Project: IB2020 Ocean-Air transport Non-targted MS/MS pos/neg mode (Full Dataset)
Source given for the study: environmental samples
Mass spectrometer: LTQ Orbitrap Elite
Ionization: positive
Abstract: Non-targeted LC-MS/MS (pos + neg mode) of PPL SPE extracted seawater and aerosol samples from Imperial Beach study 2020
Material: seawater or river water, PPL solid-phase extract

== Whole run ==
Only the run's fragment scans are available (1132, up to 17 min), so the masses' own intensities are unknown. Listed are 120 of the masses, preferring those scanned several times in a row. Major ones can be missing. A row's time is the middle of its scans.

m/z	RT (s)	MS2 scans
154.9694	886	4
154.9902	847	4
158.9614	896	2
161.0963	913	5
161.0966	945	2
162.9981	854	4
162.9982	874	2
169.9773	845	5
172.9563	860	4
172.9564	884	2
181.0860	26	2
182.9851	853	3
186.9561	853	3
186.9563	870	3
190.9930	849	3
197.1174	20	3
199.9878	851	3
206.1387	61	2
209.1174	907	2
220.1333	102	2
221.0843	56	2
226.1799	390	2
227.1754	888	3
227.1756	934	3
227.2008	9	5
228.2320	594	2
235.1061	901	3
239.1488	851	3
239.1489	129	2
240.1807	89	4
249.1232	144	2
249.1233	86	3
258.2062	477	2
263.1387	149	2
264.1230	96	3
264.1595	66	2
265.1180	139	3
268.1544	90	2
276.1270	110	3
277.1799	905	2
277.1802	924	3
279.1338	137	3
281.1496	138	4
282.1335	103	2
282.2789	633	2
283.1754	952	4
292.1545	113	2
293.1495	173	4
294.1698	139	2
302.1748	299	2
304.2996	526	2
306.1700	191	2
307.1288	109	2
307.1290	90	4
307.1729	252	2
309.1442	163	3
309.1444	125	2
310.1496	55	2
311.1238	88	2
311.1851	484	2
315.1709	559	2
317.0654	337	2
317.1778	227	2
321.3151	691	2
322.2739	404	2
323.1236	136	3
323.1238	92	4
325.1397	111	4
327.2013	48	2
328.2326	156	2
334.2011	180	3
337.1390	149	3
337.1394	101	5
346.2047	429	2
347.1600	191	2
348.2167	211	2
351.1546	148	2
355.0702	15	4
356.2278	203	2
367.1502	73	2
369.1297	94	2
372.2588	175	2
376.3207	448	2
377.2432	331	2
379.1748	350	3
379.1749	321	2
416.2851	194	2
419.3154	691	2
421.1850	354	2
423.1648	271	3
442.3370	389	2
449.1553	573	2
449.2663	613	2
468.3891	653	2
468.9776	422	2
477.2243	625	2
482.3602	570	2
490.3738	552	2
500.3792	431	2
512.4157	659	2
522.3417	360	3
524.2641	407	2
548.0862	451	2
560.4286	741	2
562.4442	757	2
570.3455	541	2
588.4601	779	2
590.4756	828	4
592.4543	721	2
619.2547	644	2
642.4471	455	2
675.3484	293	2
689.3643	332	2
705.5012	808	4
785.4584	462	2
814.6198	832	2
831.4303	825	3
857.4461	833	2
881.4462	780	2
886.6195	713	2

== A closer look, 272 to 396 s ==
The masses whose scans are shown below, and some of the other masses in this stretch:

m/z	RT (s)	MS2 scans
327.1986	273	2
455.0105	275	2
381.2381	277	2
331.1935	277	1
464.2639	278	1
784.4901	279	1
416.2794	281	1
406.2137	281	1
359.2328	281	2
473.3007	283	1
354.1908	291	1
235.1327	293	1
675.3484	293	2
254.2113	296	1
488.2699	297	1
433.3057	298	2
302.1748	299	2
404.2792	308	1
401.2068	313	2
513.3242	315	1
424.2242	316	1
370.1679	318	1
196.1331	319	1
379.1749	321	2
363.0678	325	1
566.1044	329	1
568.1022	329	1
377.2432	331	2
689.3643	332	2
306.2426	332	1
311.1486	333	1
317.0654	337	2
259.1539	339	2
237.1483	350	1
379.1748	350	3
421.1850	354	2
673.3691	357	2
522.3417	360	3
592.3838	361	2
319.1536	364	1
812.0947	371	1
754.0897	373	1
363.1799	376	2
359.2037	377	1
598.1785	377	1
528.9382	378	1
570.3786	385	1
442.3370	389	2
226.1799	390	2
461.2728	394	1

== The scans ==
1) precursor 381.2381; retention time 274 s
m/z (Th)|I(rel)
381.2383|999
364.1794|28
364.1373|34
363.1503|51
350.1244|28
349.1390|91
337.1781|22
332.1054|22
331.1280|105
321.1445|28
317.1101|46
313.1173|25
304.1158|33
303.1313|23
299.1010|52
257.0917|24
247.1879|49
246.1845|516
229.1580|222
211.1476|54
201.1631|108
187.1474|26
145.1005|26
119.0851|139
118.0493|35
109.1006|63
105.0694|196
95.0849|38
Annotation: Low-mass fragments fit 145.1005 C11H13+, 119.0851 C9H11+, 118.0493 C4H8NO3+, 109.1006 C8H13+, 105.0694 C8H9+, 95.0849 C7H11+. Ranked ion formulas (unconfirmed): C20H33N2O5+ 0.41.

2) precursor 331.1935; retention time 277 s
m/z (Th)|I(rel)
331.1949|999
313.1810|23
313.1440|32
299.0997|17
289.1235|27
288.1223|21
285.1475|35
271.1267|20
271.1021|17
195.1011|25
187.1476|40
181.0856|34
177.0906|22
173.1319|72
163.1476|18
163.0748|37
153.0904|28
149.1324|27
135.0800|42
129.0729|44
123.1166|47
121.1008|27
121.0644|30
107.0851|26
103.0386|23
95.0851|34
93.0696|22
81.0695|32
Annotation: Precursor loses H2O to 313.1810. Low-mass fragments fit 173.1319 C13H17+, 163.1476 C12H19+, 149.1324 C11H17+, 123.1166 C9H15+, 121.1008 C9H13+, 121.0644 C8H9O+, 107.0851 C8H11+, 103.0386 C4H7O3+, 95.0851 C7H11+, 93.0696 C7H9+, 81.0695 C6H9+. Ranked ion formulas (unconfirmed): C17H31O4S+ 0.38.

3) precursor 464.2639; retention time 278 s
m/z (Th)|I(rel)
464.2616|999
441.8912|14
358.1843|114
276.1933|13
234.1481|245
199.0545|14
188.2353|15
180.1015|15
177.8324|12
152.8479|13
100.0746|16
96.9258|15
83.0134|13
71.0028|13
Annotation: Tentative composition C25H38NO7+.
Peak assignments: m/z 464.2616 precursor; m/z 358.1843 C17H28NO7+ (loss of C8H10); m/z 234.1481 C14H20NO2+; m/z 180.1015 C10H14NO2+; m/z 100.0746 C5H10NO+; m/z 83.0134 C4H3O2+

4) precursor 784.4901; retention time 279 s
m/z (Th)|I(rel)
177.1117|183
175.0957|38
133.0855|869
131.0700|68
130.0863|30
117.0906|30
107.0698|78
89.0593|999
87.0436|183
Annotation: [M+NH4]+ of C34H70O18, probably HO-PEG17-OH, OCCOCCOCCOCCOCCOCCOCCOCCOCCOCCOCCOCCOCCOCCOCCOCCOCCO. Likely class: Organooxygen compounds.
Structure candidates for C34H70O18 [M+NH4]+, most likely first: HO-PEG17-OH, OCCOCCOCCOCCOCCOCCOCCOCCOCCOCCOCCOCCOCCOCCOCCOCCOCCO 0.87; other 0.13
Peak assignments: m/z 177.1117 C8H17O4+; m/z 133.0855 C6H13O3+; m/z 131.0700 C6H11O3+; m/z 107.0698 C4H11O3+; m/z 89.0593 C4H9O2+; m/z 87.0436 C4H7O2+

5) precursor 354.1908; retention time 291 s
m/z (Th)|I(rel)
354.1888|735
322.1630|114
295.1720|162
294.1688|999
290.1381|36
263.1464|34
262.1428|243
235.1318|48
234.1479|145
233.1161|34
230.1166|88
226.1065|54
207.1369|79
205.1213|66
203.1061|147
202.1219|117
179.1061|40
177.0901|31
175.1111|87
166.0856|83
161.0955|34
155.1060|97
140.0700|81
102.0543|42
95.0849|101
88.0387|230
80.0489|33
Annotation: Likely formula C18H27NO6 ([M+H]+, ion C18H28NO6+).
Structure candidates for C18H27NO6 [M+H]+, most likely first: COC(=O)CC1C(C(C)=CC=CC(C)C(=O)OC)CNC1C(=O)OC (in silico) 0.14; other 0.86
Peak assignments: m/z 354.1888 precursor; m/z 322.1630 C17H24NO5+ (loss of CH4O); m/z 294.1688 C16H24NO4+ (loss of C2H4O2); m/z 262.1428 C15H20NO3+ (loss of C3H8O3); m/z 235.1318 C14H19O3+ (loss of C4H9NO3); m/z 234.1479 C14H20NO2+ (loss of C4H8O4); m/z 226.1065 C11H16NO4+ (loss of C7H12O2); m/z 207.1369 C13H19O2+ (loss of C5H9NO4); m/z 205.1213 C13H17O2+ (loss of C5H11NO4); m/z 203.1061 C13H15O2+ (loss of C5H13NO4); m/z 202.1219 C13H16NO+ (loss of C5H12O5); m/z 179.1061 C11H15O2+ (loss of C7H13NO4); m/z 175.1111 C12H15O+ (loss of C6H13NO5); m/z 166.0856 C9H12NO2+ (loss of C9H16O4); m/z 155.1060 C9H15O2+ (loss of C9H13NO4); m/z 140.0700 C7H10NO2+; m/z 102.0543 C4H8NO2+; m/z 95.0849 C7H11+; m/z 88.0387 C3H6NO2+

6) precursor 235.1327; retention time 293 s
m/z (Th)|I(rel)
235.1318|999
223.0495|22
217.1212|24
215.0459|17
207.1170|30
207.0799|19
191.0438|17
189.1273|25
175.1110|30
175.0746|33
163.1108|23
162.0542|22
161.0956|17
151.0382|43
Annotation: Ion formula C14H19O3+; adduct and structure open.
Peak assignments: m/z 235.1318 precursor; m/z 217.1212 C14H17O2+ (loss of H2O); m/z 189.1273 C13H17O+ (loss of CH2O2); m/z 175.1110 C12H15O+ (loss of C2H4O2); m/z 175.0746 C11H11O2+ (loss of C3H8O); m/z 163.1108 C11H15O+ (loss of C3H4O2); m/z 161.0956 C11H13O+ (loss of C3H6O2); m/z 151.0382 C8H7O3+ (loss of C6H12)

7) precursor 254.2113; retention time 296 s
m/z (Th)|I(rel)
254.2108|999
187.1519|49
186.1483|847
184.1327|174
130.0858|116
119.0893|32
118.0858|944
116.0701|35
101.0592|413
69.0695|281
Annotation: Ion formula C15H28NO2+; adduct and structure open.
Peak assignments: m/z 254.2108 precursor; m/z 186.1483 C10H20NO2+ (loss of C5H8); m/z 184.1327 C10H18NO2+ (loss of C5H10); m/z 130.0858 C6H12NO2+ (loss of C9H16); m/z 118.0858 C5H12NO2+ (loss of C10H16); m/z 101.0592 C5H9O2+ (loss of C10H19N); m/z 69.0695 C5H9+ (loss of C10H19NO2)

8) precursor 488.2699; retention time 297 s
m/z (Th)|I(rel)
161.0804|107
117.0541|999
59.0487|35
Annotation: Likely formula C20H38O12 ([M+NH4]+, ion C20H42NO12+). Likely class: Carboxylic acids and derivatives.
Structure candidates for C20H38O12 [M+NH4]+, most likely first: COC(=O)COCCOCCOCCOCCOCCOCCOCCOCC(=O)OC 0.46; O=C(O)CCOCCOCCOCCOCCOCCOCCOCCOCCC(=O)O 0.08; other 0.46
Peak assignments: m/z 161.0804 C7H13O4+; m/z 117.0541 C5H9O3+

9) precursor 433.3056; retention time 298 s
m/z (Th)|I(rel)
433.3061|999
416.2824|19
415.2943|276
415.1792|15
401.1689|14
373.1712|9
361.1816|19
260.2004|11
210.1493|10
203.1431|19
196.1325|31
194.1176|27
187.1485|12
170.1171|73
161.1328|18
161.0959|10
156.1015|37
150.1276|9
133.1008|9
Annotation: Ion formula C25H41N2O4+; adduct and structure open.
Peak assignments: m/z 433.3061 precursor; m/z 415.2943 C25H39N2O3+ (loss of H2O); m/z 203.1431 C14H19O+; m/z 196.1325 C11H18NO2+; m/z 194.1176 C11H16NO2+; m/z 170.1171 C9H16NO2+; m/z 161.1328 C12H17+; m/z 156.1015 C8H14NO2+

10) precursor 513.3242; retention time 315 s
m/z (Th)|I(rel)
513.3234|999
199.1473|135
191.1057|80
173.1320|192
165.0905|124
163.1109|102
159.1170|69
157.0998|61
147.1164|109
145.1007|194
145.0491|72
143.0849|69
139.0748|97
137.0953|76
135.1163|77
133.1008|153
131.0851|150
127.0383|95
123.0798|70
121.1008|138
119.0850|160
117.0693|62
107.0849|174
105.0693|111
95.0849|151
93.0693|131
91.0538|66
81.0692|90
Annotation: Ranked ion formulas (unconfirmed): C28H49O6S+ 0.84. Top candidate: [M+H]+ of C28H48O6S. Under C28H49O6S+: fragments: 199.1473 C15H19+, 191.1057 C12H15O2+, 173.1320 C13H17+, 165.0905 C10H13O2+, 163.1109 C11H15O+, 159.1170 C12H15+, 157.0998 C12H13+, 147.1164 C11H15+, 145.1007 C11H13+, 145.0491 C6H9O4+, 143.0849 C11H11+, 139.0748 C8H11O2+, 137.0953 C9H13O+, 135.1163 C10H15+, 133.1008 C10H13+, 131.0851 C10H11+, 127.0383 C6H7O3+, 123.0798 C8H11O+, 121.1008 C9H13+, 119.0850 C9H11+, 117.0693 C9H9+, 107.0849 C8H11+, 105.0693 C8H9+, 95.0849 C7H11+, 93.0693 C7H9+, 91.0538 C7H7+, 81.0692 C6H9+.

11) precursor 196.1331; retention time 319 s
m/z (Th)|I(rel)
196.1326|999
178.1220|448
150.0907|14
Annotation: Ion formula C11H18NO2+; adduct and structure open.
Peak assignments: m/z 196.1326 precursor; m/z 178.1220 C11H16NO+ (loss of H2O)

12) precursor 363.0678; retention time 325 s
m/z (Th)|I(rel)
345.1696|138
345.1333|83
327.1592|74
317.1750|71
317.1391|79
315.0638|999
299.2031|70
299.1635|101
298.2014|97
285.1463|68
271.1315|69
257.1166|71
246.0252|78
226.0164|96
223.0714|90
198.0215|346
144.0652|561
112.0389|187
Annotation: Precursor loses CH4S to 315.0638. Low-mass fragments fit 144.0652 C6H10NO3+, 112.0389 C5H6NO2+. Ranked ion formulas (unconfirmed): C13H19N2O6S2+ 0.30.

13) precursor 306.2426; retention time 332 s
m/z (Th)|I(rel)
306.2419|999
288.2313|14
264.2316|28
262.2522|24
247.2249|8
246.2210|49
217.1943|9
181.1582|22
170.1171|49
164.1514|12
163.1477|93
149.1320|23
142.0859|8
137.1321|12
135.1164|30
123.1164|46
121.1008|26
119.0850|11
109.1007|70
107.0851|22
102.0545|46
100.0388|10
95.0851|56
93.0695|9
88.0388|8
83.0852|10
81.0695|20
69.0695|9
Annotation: Ion formula C19H32NO2+; adduct and structure open.
Peak assignments: m/z 306.2419 precursor; m/z 288.2313 C19H30NO+ (loss of H2O); m/z 264.2316 C17H30NO+ (loss of C2H2O); m/z 262.2522 C18H32N+ (loss of CO2); m/z 246.2210 C17H28N+ (loss of C2H4O2); m/z 217.1943 C16H25+ (loss of C3H7NO2); m/z 181.1582 C12H21O+ (loss of C7H11NO); m/z 170.1171 C9H16NO2+ (loss of C10H16); m/z 163.1477 C12H19+ (loss of C7H13NO2); m/z 149.1320 C11H17+ (loss of C8H15NO2); m/z 142.0859 C7H12NO2+ (loss of C12H20); m/z 137.1321 C10H17+ (loss of C9H15NO2); m/z 135.1164 C10H15+ (loss of C9H17NO2); m/z 123.1164 C9H15+ (loss of C10H17NO2); m/z 121.1008 C9H13+ (loss of C10H19NO2); m/z 119.0850 C9H11+ (loss of C10H21NO2); m/z 109.1007 C8H13+ (loss of C11H19NO2); m/z 107.0851 C8H11+ (loss of C11H21NO2); m/z 102.0545 C4H8NO2+; m/z 100.0388 C4H6NO2+; m/z 95.0851 C7H11+; m/z 93.0695 C7H9+; m/z 88.0388 C3H6NO2+; m/z 83.0852 C6H11+; m/z 81.0695 C6H9+; m/z 69.0695 C5H9+

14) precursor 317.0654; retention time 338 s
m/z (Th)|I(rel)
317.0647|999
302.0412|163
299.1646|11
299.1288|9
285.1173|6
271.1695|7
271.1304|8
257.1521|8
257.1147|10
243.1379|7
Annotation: Ion formula C16H13O7+; adduct and structure open.
Peak assignments: m/z 317.0647 precursor; m/z 302.0412 C15H10O7+•

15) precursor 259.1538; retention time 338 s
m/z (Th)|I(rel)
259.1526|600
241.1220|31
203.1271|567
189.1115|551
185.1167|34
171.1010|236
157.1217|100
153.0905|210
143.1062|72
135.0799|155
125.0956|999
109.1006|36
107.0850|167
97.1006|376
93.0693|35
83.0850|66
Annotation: Likely formula C13H22O5 ([M+H]+, ion C13H23O5+).
Peak assignments: m/z 259.1526 precursor; m/z 203.1271 C10H19O4+ (loss of C3H4O); m/z 189.1115 C9H17O4+ (loss of C4H6O); m/z 171.1010 C9H15O3+ (loss of C4H8O2); m/z 157.1217 C9H17O2+ (loss of C4H6O3); m/z 153.0905 C9H13O2+ (loss of C4H10O3); m/z 143.1062 C8H15O2+ (loss of C5H8O3); m/z 135.0799 C9H11O+; m/z 125.0956 C8H13O+ (loss of C5H10O4); m/z 107.0850 C8H11+ (loss of C5H12O5); m/z 97.1006 C7H13+ (loss of C6H10O5); m/z 83.0850 C6H11+ (loss of C7H12O5)

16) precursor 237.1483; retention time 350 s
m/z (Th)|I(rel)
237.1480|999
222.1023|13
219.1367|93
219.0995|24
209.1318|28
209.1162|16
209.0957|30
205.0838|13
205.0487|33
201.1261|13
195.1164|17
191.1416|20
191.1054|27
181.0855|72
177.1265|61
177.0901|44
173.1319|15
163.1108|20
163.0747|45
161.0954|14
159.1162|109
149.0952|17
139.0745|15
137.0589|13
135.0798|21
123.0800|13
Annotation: Ion formula C14H21O3+; adduct and structure open.
Peak assignments: m/z 237.1480 precursor; m/z 219.1367 C14H19O2+ (loss of H2O); m/z 209.1162 C12H17O3+ (loss of C2H4); m/z 201.1261 C14H17O+ (loss of 2 H2O); m/z 191.1416 C13H19O+ (loss of CH2O2); m/z 191.1054 C12H15O2+ (loss of C2H6O); m/z 181.0855 C10H13O3+ (loss of C4H8); m/z 177.1265 C12H17O+ (loss of C2H4O2); m/z 177.0901 C11H13O2+ (loss of C3H8O); m/z 173.1319 C13H17+ (loss of CH2O2 + H2O); m/z 163.1108 C11H15O+ (loss of C3H6O2); m/z 163.0747 C10H11O2+ (loss of C4H10O); m/z 161.0954 C11H13O+ (loss of C3H8O2); m/z 159.1162 C12H15+ (loss of C2H6O3); m/z 149.0952 C10H13O+ (loss of C4H8O2); m/z 139.0745 C8H11O2+ (loss of C6H10O); m/z 137.0589 C8H9O2+ (loss of C6H12O); m/z 135.0798 C9H11O+ (loss of C5H10O2); m/z 123.0800 C8H11O+ (loss of C6H10O2)

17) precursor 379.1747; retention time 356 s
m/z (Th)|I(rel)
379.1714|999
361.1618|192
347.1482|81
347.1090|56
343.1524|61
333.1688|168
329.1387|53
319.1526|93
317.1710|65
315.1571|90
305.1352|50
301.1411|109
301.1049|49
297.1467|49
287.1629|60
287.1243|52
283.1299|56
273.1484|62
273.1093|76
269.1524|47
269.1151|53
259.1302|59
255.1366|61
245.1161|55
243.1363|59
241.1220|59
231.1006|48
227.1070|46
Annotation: Likely formula C20H26O7 ([M+H]+, ion C20H27O7+).
Peak assignments: m/z 379.1714 precursor; m/z 361.1618 C20H25O6+ (loss of H2O); m/z 347.1482 C19H23O6+ (loss of CH4O); m/z 343.1524 C20H23O5+ (loss of 2 H2O); m/z 333.1688 C19H25O5+ (loss of CH2O2); m/z 319.1526 C18H23O5+ (loss of C2H4O2); m/z 315.1571 C19H23O4+ (loss of CH2O2 + H2O); m/z 301.1411 C18H21O4+ (loss of C2H6O3); m/z 301.1049 C17H17O5+; m/z 297.1467 C19H21O3+; m/z 287.1629 C18H23O3+ (loss of C2H4O4); m/z 273.1484 C17H21O3+ (loss of C3H6O4); m/z 269.1524 C18H21O2+ (loss of C2H6O5); m/z 269.1151 C17H17O3+; m/z 255.1366 C17H19O2+ (loss of C3H8O5); m/z 245.1161 C15H17O3+ (loss of C5H10O4); m/z 243.1363 C16H19O2+ (loss of C4H8O5); m/z 241.1220 C16H17O2+ (loss of C4H10O5); m/z 231.1006 C14H15O3+ (loss of C6H12O4)

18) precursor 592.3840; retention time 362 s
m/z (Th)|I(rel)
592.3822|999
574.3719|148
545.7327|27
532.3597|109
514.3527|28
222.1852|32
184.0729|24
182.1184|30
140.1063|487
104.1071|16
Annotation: Tentative composition C33H54NO8+.
Peak assignments: m/z 592.3822 precursor; m/z 574.3719 C33H52NO7+ (loss of H2O); m/z 532.3597 C31H50NO6+ (loss of C2H4O2); m/z 514.3527 C31H48NO5+ (loss of C2H6O3); m/z 222.1852 C14H24NO+; m/z 140.1063 C8H14NO+

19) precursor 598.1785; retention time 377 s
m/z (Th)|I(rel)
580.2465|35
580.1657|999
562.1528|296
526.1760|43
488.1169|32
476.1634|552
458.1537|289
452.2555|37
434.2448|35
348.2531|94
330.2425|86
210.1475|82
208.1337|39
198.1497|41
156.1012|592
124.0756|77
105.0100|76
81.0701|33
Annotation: Precursor loses H2O to 580.1657. Low-mass fragments fit 156.1012 C8H14NO2+, 124.0756 C7H10NO+.

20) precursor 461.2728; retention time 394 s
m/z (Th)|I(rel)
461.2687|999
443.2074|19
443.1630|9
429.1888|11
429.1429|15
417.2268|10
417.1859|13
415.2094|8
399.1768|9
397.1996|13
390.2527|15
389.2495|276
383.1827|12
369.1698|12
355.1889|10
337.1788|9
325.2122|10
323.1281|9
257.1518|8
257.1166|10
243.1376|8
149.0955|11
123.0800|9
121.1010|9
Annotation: Likely formula C21H42O9 ([M+Na]+, ion C21H42NaO9+). A better scan would help confirm this.
Structure candidates for C21H42O9 [M+Na]+, most likely first: CCCCCCOCCOCCOCCOCCOCCOCCOCCC(=O)O 0.42; CC(O)COC(C)COC(C)COC(C)COC(C)COC(C)COCCC(=O)O 0.06; other 0.52
Peak assignments: m/z 461.2687 precursor; m/z 389.2495 C18H38NaO7+ (loss of C3H4O2)

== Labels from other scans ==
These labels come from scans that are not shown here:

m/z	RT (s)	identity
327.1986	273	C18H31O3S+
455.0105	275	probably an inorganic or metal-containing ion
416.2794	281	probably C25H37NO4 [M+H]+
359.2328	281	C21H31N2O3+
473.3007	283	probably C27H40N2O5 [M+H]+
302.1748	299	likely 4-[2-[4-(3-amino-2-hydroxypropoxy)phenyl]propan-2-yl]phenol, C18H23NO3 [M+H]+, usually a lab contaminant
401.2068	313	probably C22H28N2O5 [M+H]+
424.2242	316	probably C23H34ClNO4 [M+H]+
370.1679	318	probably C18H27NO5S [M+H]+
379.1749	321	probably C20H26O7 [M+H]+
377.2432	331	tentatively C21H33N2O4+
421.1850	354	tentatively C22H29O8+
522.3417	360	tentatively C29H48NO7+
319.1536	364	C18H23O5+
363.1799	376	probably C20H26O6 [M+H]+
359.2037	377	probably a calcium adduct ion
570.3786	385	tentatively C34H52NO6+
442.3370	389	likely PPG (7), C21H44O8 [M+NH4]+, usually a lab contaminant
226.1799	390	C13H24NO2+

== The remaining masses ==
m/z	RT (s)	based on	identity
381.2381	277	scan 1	unassigned
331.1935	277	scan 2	unassigned
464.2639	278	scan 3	tentatively C25H38NO7+
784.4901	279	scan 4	likely HO-PEG17-OH, C34H70O18 [M+NH4]+, usually a lab contaminant
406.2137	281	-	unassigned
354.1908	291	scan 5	probably C18H27NO6 [M+H]+
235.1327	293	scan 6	C14H19O3+
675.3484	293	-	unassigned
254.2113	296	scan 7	C15H28NO2+
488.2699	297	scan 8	probably C20H38O12 [M+NH4]+
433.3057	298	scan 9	C25H41N2O4+
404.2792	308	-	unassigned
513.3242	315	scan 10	unassigned
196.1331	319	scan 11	C11H18NO2+
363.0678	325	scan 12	unassigned
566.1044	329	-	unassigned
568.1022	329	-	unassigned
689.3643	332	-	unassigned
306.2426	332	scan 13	C19H32NO2+
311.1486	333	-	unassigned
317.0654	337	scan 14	C16H13O7+
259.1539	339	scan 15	probably C13H22O5 [M+H]+
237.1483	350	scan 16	C14H21O3+
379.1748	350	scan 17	probably C20H26O7 [M+H]+
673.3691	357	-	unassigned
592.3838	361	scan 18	tentatively C33H54NO8+
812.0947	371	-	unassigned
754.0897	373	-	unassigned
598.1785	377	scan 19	unassigned
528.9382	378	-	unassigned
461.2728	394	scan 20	probably C21H42O9 [M+Na]+